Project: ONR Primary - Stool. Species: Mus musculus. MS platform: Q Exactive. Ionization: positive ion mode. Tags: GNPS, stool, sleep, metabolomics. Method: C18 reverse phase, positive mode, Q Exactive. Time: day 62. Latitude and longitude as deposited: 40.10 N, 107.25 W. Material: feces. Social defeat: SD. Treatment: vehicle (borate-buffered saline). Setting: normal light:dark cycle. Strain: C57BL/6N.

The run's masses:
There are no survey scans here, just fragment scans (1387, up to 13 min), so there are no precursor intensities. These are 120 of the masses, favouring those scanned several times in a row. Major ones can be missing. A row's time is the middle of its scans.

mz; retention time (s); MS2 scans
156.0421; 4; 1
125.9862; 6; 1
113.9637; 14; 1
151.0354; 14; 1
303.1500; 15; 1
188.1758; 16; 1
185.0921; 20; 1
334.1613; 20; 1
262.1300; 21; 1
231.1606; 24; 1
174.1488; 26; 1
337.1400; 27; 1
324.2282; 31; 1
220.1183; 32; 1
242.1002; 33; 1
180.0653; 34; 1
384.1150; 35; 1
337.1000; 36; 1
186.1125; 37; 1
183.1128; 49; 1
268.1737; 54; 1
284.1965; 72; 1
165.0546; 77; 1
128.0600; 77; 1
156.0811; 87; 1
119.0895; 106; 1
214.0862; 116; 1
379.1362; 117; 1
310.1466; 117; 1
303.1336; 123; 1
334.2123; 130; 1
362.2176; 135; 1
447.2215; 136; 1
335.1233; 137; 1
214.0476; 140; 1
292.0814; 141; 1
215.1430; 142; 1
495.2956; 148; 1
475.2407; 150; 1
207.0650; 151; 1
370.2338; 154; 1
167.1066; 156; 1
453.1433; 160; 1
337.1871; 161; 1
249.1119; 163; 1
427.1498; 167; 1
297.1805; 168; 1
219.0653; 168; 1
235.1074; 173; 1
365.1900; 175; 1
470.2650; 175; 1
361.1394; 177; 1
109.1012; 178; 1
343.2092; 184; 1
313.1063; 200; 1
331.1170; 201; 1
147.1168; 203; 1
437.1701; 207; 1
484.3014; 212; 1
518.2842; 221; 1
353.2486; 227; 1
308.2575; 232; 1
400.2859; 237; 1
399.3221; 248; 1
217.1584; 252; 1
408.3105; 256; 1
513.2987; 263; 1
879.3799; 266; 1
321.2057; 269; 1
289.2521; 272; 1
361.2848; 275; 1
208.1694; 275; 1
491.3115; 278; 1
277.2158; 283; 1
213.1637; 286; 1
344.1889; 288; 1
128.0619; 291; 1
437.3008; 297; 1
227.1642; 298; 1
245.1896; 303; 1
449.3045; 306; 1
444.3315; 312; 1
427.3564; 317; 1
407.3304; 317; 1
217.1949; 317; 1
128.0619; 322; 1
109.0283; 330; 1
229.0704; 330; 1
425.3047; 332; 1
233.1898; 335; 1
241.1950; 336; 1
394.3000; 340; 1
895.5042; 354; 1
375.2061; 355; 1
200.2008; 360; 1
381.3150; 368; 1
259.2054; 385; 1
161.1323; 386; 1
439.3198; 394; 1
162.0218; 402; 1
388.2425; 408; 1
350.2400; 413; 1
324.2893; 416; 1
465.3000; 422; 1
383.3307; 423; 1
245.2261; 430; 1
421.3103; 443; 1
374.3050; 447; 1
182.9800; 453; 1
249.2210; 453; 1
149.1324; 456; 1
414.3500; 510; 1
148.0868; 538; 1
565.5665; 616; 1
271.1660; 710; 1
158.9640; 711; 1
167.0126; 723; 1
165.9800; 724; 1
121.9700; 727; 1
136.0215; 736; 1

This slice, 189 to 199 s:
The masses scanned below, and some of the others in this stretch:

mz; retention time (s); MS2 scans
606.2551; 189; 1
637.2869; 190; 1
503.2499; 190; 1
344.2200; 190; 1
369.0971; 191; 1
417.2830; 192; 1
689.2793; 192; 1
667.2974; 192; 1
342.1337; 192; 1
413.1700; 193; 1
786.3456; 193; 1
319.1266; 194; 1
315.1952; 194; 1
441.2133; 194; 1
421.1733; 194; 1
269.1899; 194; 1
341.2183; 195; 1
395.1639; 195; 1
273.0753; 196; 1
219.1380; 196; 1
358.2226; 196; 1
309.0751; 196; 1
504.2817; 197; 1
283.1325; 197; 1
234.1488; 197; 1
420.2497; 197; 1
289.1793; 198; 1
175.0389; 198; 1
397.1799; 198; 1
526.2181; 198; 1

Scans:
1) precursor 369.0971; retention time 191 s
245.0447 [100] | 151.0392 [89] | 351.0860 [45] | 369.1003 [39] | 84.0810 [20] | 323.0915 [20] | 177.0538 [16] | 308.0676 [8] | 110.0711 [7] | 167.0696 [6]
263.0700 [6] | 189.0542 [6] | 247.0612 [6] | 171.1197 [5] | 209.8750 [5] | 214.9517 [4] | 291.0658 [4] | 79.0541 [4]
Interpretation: Neutral losses: H2O to 351.0860, CH2O2 to 323.0915. By mass alone: 110.0711 C5H8N3+, 84.0810 C5H10N+. Commonly read as 84.0810 (lysine or pipecolate immonium), though other structures fit. Candidate ion formulas, none certain: C13H17N6O5S+ 0.47.

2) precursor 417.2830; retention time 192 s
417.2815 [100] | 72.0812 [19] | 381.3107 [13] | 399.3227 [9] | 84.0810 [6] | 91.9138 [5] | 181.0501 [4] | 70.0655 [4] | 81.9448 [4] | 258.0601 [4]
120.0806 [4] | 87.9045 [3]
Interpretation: By mass alone: 120.0806 C8H10N+, 84.0810 C5H10N+, 72.0812 C4H10N+, 70.0655 C4H8N+. Commonly read as 120.0806 (phenylalanine immonium), 84.0810 (lysine or pipecolate immonium), 70.0655 (proline immonium), though other structures fit.

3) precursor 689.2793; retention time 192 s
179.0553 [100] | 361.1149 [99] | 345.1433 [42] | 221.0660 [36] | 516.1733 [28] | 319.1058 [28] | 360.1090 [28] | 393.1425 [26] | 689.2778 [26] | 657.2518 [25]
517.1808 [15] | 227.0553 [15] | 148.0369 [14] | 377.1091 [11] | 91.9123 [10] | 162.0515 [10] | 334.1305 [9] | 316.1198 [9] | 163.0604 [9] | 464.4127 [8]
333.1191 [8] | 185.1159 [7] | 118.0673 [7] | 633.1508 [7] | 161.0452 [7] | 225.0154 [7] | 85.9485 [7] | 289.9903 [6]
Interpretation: Tentative composition C34H42N4NaO10+. (p = 0.59).
Candidates for C34H42N4O10 [M+Na]+, with the chance of each:
COC(=O)C1C(=O)c2c([nH]c(CC3NC(=O)C(C)=C3CCO)c2C)C1c1[nH]c(CC2NC(=O)C(C(O)CO)=C2C)c(C)c1CCC(=O)O (in silico) 14%
other 86%
Peaks:
689.2778 C34H42N4NaO10+ (precursor)
657.2518 C33H38N4NaO9+
516.1733 C26H27N3NaO7+
393.1425 C20H22N2NaO5+
377.1091 C16H17N4O7+
360.1090 C18H18NO7+
345.1433 C16H22N2NaO5+
334.1305 C21H17N3Na+
319.1058 C17H16N2NaO3+
227.0553 C10H11O6+
225.0154 C11H6NaO4+
179.0553 C6H11O6+
163.0604 C6H11O5+
162.0515 C4H8N3O4+
148.0369 C6H7NNaO2+

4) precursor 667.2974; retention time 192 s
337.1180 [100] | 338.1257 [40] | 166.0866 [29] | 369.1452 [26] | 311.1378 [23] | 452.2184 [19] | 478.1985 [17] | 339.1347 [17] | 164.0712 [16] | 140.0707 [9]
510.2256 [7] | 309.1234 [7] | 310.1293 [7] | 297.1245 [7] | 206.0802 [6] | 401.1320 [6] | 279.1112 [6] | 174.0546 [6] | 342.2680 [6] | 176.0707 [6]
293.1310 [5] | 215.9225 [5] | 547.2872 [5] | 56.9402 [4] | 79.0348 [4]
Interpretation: Tentative composition C34H43N4O10+. (p = 0.72).
Peaks:
478.1985 C26H28N3O6+
452.2184 C25H30N3O5+
369.1452 C20H21N2O5+
339.1347 C19H19N2O4+
338.1257 C19H18N2O4+•
337.1180 C19H17N2O4+
310.1293 C15H20NO6+
309.1234 C18H17N2O3+
297.1245 C17H17N2O3+
176.0707 C10H10NO2+
174.0546 C10H8NO2+
166.0866 C9H12NO2+
164.0712 C9H10NO2+
140.0707 C7H10NO2+

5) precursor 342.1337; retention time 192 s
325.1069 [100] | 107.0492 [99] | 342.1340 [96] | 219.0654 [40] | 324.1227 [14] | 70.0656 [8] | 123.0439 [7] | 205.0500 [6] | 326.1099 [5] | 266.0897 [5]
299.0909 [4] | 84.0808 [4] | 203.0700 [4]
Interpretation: Ion formula C19H20NO5+; adduct and structure open. (p = 0.93).
Peaks:
342.1340 C19H20NO5+ (precursor)
325.1069 C19H17O5+
324.1227 C19H18NO4+
299.0909 C17H15O5+
219.0654 C12H11O4+
205.0500 C11H9O4+
123.0439 C7H7O2+
107.0492 C7H7O+
84.0808 C5H10N+
70.0656 C4H8N+

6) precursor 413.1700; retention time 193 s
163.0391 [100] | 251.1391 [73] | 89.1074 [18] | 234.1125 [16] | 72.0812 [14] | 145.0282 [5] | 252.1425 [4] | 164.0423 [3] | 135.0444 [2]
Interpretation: [M+H]+ of C22H24N2O6; best candidate, uncertain: Dicaffeoylputrescine, O=C(C=Cc1ccc(O)c(O)c1)NCCCCNC(=O)C=Cc1ccc(O)c(O)c1. (p = 0.65). Class: Cinnamic acids and derivatives.
Candidates for C22H24N2O6 [M+H]+, with the chance of each:
Dicaffeoylputrescine, O=C(C=Cc1ccc(O)c(O)c1)NCCCCNC(=O)C=Cc1ccc(O)c(O)c1 65%
other 35%
Peaks:
251.1391 C13H19N2O3+
234.1125 C13H16NO3+
163.0391 C9H7O3+
145.0282 C9H5O2+
89.1074 C4H13N2+
72.0812 C4H10N+

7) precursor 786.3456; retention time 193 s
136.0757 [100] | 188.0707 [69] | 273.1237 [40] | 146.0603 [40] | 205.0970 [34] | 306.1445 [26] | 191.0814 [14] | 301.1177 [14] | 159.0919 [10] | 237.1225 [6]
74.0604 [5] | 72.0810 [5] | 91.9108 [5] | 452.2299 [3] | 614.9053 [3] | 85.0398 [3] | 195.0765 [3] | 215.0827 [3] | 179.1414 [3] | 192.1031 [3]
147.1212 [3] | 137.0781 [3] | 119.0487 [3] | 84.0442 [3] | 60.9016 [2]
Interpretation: By mass alone: 159.0919 C10H11N2+, 136.0757 C8H10NO+. Commonly read as 136.0757 (tyrosine immonium), though other structures fit.

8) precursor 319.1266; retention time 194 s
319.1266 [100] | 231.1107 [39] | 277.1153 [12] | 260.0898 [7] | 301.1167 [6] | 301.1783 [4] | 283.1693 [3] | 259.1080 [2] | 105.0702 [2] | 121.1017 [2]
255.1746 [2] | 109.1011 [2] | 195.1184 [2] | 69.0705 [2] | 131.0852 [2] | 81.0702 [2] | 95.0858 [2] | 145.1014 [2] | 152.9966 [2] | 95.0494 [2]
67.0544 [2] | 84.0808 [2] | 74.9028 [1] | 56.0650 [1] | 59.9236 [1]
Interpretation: Ion C14H20N2NaO5+, likely [M+Na]+ of C14H20N2O5; structure open. (p = 0.89). Class: Carboxylic acids and derivatives.
Peaks:
319.1266 C14H20N2NaO5+ (precursor)
301.1167 C14H18N2NaO4+
277.1153 C12H18N2NaO4+
260.0898 C12H15NNaO4+
259.1080 C14H15N2O3+
231.1107 C11H16N2NaO2+
145.1014 C11H13+
131.0852 C10H11+
121.1017 C9H13+
109.1011 C8H13+
105.0702 C8H9+
95.0858 C7H11+
95.0494 C6H7O+
84.0808 C5H10N+
81.0702 C6H9+
69.0705 C5H9+
67.0544 C5H7+

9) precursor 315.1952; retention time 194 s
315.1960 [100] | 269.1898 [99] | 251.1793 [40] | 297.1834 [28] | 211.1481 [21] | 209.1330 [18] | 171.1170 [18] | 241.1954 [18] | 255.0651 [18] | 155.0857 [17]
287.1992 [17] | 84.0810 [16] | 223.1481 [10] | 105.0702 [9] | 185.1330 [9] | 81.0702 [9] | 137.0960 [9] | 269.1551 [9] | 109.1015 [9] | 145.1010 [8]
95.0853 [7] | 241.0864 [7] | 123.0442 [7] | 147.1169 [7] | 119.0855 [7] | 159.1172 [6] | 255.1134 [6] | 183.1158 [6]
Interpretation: Neutral losses: CH2O2 to 269.1898, CH2O2 + H2O to 251.1793, C2H2O3 to 241.1954. By mass alone: 171.1170 C13H15+, 159.1172 C12H15+, 155.0857 C12H11+, 147.1169 C11H15+, 145.1010 C11H13+, 137.0960 C9H13O+, 123.0442 C7H7O2+, 119.0855 C9H11+, 109.1015 C8H13+, 105.0702 C8H9+, 95.0853 C7H11+, 84.0810 C5H10N+, 81.0702 C6H9+. Commonly read as 84.0810 (lysine or pipecolate immonium), though other structures fit.

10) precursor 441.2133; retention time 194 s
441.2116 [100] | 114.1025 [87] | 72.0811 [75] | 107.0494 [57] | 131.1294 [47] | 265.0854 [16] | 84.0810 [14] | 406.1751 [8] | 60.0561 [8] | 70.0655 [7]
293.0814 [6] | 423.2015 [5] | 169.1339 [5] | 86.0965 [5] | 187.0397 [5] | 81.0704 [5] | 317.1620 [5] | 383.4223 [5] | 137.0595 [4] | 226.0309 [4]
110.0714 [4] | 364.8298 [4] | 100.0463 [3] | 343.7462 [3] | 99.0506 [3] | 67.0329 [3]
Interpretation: Tentative composition C23H29N4O5+. (p = 0.52).
Peaks:
441.2116 C23H29N4O5+ (precursor)
423.2015 C23H27N4O4+
406.1751 C23H24N3O4+
293.0814 C18H13O4+
265.0854 C17H13O3+
187.0397 C11H7O3+
169.1339 C9H17N2O+
137.0595 C8H9O2+
131.1294 C5H15N4+
114.1025 C5H12N3+
110.0714 C5H8N3+
107.0494 C7H7O+
86.0965 C5H12N+
84.0810 C5H10N+
81.0704 C6H9+
72.0811 C4H10N+
70.0655 C4H8N+

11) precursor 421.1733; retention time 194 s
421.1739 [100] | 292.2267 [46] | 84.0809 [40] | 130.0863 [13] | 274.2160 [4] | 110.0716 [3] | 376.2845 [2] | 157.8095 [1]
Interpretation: Ion C22H26N2NaO5+, likely [M+Na]+ of C22H26N2O5; structure open. (p = 0.89). Class: Cinnamic acids and derivatives. Another ion of the same compound would help confirm this.
Peaks:
421.1739 C22H26N2NaO5+ (precursor)
130.0863 C6H12NO2+
84.0809 C5H10N+

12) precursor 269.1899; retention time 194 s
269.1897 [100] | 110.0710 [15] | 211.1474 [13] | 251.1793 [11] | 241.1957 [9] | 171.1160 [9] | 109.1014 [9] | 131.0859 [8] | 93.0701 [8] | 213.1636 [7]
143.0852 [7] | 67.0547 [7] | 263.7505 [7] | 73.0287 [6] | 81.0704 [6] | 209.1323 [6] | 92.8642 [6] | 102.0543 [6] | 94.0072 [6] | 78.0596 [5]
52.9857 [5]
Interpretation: Tentative composition C19H25O+. (p = 0.73).
Peaks:
269.1897 C19H25O+ (precursor)
251.1793 C19H23+
241.1957 C18H25+
213.1636 C16H21+
211.1474 C16H19+
209.1323 C16H17+
171.1160 C13H15+
143.0852 C11H11+
131.0859 C10H11+
109.1014 C8H13+
93.0701 C7H9+
81.0704 C6H9+
67.0547 C5H7+

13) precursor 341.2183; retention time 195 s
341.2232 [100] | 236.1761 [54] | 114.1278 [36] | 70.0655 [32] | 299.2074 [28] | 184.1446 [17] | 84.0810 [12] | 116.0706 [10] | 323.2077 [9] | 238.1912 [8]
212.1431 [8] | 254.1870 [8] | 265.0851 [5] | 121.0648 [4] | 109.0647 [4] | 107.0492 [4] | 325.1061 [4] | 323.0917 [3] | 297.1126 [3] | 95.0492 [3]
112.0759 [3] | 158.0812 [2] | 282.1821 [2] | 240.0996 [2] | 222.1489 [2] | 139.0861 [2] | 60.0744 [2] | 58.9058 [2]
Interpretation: Neutral losses: H2O to 323.2077, C2H2O to 299.2074. Candidate ion formulas, none certain: C16H29N4O4+ 0.86. If right, neutral C16H28N4O4, [M+H]+. Under C16H29N4O4+: fragments: 323.2077 C16H27N4O3+, 299.2074 C14H27N4O3+, 282.1821 C14H24N3O3+, 254.1870 C13H24N3O2+, 238.1912 C13H24N3O+, 236.1761 C13H22N3O+, 212.1431 C15H18N+, 184.1446 C9H18N3O+, 158.0812 C7H12NO3+, 121.0648 C8H9O+, 116.0706 C5H10NO2+, 114.1278 C7H16N+, 112.0759 C6H10NO+, 109.0647 C7H9O+, 107.0492 C7H7O+, 95.0492 C6H7O+, 84.0810 C5H10N+, 70.0655 C4H8N+.

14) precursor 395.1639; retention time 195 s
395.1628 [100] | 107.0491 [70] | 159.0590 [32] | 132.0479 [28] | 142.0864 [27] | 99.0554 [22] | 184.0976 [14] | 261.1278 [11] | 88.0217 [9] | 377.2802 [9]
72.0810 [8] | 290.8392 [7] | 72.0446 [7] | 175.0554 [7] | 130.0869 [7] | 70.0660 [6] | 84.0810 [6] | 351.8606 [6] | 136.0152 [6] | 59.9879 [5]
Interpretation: Ion formula C19H27N2O5S+; adduct and structure open. (p = 0.91).
Peaks:
395.1628 C19H27N2O5S+ (precursor)
184.0976 C9H14NO3+
159.0590 C6H11N2OS+
142.0864 C7H12NO2+
132.0479 C5H10NOS+
130.0869 C6H12NO2+
107.0491 C7H7O+
99.0554 C4H7N2O+
88.0217 C3H6NS+
84.0810 C5H10N+
72.0810 C4H10N+
72.0446 C3H6NO+
70.0660 C4H8N+

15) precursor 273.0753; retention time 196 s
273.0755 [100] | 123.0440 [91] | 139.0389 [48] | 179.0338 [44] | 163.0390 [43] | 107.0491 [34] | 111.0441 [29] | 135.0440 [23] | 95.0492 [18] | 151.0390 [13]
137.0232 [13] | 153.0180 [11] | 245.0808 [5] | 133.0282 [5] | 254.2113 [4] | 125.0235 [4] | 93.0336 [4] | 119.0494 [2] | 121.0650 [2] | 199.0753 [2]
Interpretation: Ion C15H13O5+, likely [M+H]+ of C15H12O5; structure open. (p = 0.99).
Candidates for C15H12O5 [M+H]+, with the chance of each:
BIDD:ER0071, O=C1c2c(O)cc(O)cc2OCC1c1ccc(O)cc1 10%
6-Hydroxydihydrodaidzein, O=C1c2cc(O)c(O)cc2OCC1c1ccc(O)cc1 6%
3',4',7-trihydroxyisoflavanone, O=C1c2ccc(O)cc2OCC1c1ccc(O)c(O)c1 6%
5,7-dihydroxy-3-(4-hydroxyphenyl)-3,4-dihydrochromen-2-one, O=C1Oc2cc(O)cc(O)c2CC1c1ccc(O)cc1 5%
6,7-dihydroxy-3-(4-hydroxyphenyl)-3,4-dihydrochromen-2-one, O=C1Oc2cc(O)c(O)cc2CC1c1ccc(O)cc1 3%
other 70%
Peaks:
273.0755 C15H13O5+ (precursor)
245.0808 C14H13O4+
179.0338 C9H7O4+
163.0390 C9H7O3+
153.0180 C7H5O4+
151.0390 C8H7O3+
139.0389 C7H7O3+
137.0232 C7H5O3+
135.0440 C8H7O2+
133.0282 C8H5O2+
125.0235 C6H5O3+
123.0440 C7H7O2+
111.0441 C6H7O2+
107.0491 C7H7O+
95.0492 C6H7O+
93.0336 C6H5O+

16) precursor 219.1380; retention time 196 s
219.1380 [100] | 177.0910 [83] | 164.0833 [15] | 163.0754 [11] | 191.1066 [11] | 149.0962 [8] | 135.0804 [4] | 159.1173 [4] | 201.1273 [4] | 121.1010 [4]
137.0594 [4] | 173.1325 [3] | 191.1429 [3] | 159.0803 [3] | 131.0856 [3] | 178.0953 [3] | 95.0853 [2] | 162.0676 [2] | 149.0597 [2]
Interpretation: Ion formula C14H19O2+; adduct and structure open. (p = 0.99).
Peaks:
219.1380 C14H19O2+ (precursor)
201.1273 C14H17O+
191.1429 C13H19O+
191.1066 C12H15O2+
177.0910 C11H13O2+
173.1325 C13H17+
164.0833 C10H12O2+•
163.0754 C10H11O2+
159.1173 C12H15+
149.0962 C10H13O+
137.0594 C8H9O2+
135.0804 C9H11O+
121.1010 C9H13+

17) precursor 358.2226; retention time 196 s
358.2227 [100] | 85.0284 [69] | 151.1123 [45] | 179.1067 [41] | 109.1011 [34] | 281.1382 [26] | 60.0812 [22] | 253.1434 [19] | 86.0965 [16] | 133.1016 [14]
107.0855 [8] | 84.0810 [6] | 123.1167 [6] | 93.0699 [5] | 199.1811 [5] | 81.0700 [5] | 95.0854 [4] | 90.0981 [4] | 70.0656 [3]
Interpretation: acylcarnitine; CAR 11:2;O2; C18H31NO6; [M+H]+.
Peaks:
358.2227 C18H32NO6+ (precursor)
281.1382 C15H21O5+
253.1434 C14H21O4+
179.1067 C11H15O2+
151.1123 C10H15O+
133.1016 C10H13+
123.1167 C9H15+
109.1011 C8H13+
107.0855 C8H11+
95.0854 C7H11+
93.0699 C7H9+
86.0965 C5H12N+
85.0284 C4H5O2+
84.0810 C5H10N+
81.0700 C6H9+
70.0656 C4H8N+
60.0812 C3H10N+

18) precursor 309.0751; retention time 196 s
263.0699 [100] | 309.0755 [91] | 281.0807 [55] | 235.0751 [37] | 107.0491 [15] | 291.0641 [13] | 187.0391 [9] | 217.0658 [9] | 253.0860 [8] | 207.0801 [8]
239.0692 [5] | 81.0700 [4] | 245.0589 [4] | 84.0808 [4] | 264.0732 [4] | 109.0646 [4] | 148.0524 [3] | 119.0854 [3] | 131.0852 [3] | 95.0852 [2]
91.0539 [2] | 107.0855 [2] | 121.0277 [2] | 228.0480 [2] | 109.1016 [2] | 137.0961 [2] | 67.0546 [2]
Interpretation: Ion C18H13O5+, likely [M+H]+ of C18H12O5; structure open. (p = 0.78).
Candidates for C18H12O5 [M+H]+, with the chance of each:
O=C1C=C(c2ccc(O)cc2)C(=O)C(O)=C1c1ccc(O)cc1 23%
O=C1C(O)=C(c2ccc(O)cc2)C(=O)C(O)=C1c1ccccc1 17%
Oc1ccc(-c2c(O)cc3c(oc4ccc(O)cc43)c2O)cc1 (in silico) 4%
other 56%
Peaks:
309.0755 C18H13O5+ (precursor)
281.0807 C17H13O4+
263.0699 C17H11O3+
253.0860 C16H13O3+
245.0589 C17H9O2+
235.0751 C16H11O2+
217.0658 C16H9O+
207.0801 C15H11O+
187.0391 C11H7O3+
107.0491 C7H7O+

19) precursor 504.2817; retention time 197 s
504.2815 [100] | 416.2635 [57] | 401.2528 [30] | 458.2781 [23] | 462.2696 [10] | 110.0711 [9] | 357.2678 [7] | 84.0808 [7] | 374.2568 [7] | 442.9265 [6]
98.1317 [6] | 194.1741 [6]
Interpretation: Neutral losses: CH2O2 to 458.2781. By mass alone: 110.0711 C5H8N3+, 84.0808 C5H10N+. Commonly read as 110.0711 (histidine immonium), though other structures fit.

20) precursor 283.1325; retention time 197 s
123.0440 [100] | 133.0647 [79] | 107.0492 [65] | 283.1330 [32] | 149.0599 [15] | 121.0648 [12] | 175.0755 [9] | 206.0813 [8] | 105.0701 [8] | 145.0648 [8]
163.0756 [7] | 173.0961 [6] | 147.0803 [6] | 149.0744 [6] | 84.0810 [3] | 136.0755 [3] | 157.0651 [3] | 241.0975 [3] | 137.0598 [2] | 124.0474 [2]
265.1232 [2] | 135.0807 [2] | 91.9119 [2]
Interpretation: Ion formula C18H19O3+; adduct and structure open. (p = 0.99).
Peaks:
283.1330 C18H19O3+ (precursor)
175.0755 C11H11O2+
173.0961 C12H13O+
163.0756 C10H11O2+
149.0599 C9H9O2+
147.0803 C10H11O+
145.0648 C10H9O+
133.0647 C9H9O+
123.0440 C7H7O2+
121.0648 C8H9O+
107.0492 C7H7O+
105.0701 C8H9+

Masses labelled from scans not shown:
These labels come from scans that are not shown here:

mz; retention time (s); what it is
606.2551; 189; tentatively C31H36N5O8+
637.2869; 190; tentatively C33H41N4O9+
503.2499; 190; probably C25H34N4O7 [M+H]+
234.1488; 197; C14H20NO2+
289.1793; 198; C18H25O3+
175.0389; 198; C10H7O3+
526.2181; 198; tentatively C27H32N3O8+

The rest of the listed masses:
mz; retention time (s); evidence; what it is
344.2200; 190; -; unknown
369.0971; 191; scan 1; unknown
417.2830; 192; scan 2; unknown
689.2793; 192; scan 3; tentatively C34H42N4NaO10+
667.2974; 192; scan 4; tentatively C34H43N4O10+
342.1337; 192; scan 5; C19H20NO5+
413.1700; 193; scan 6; tentatively Dicaffeoylputrescine, C22H24N2O6 [M+H]+
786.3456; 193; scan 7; unknown
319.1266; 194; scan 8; probably C14H20N2O5 [M+Na]+
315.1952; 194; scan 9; unknown
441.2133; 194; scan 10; tentatively C23H29N4O5+
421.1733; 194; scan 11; probably C22H26N2O5 [M+Na]+
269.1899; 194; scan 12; tentatively C19H25O+
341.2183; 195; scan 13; unknown
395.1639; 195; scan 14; C19H27N2O5S+
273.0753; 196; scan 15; probably C15H12O5 [M+H]+
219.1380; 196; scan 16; C14H19O2+
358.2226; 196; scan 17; CAR 11:2;O2, C18H31NO6 [M+H]+
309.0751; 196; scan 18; probably C18H12O5 [M+H]+
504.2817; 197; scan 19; unknown
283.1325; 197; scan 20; C18H19O3+
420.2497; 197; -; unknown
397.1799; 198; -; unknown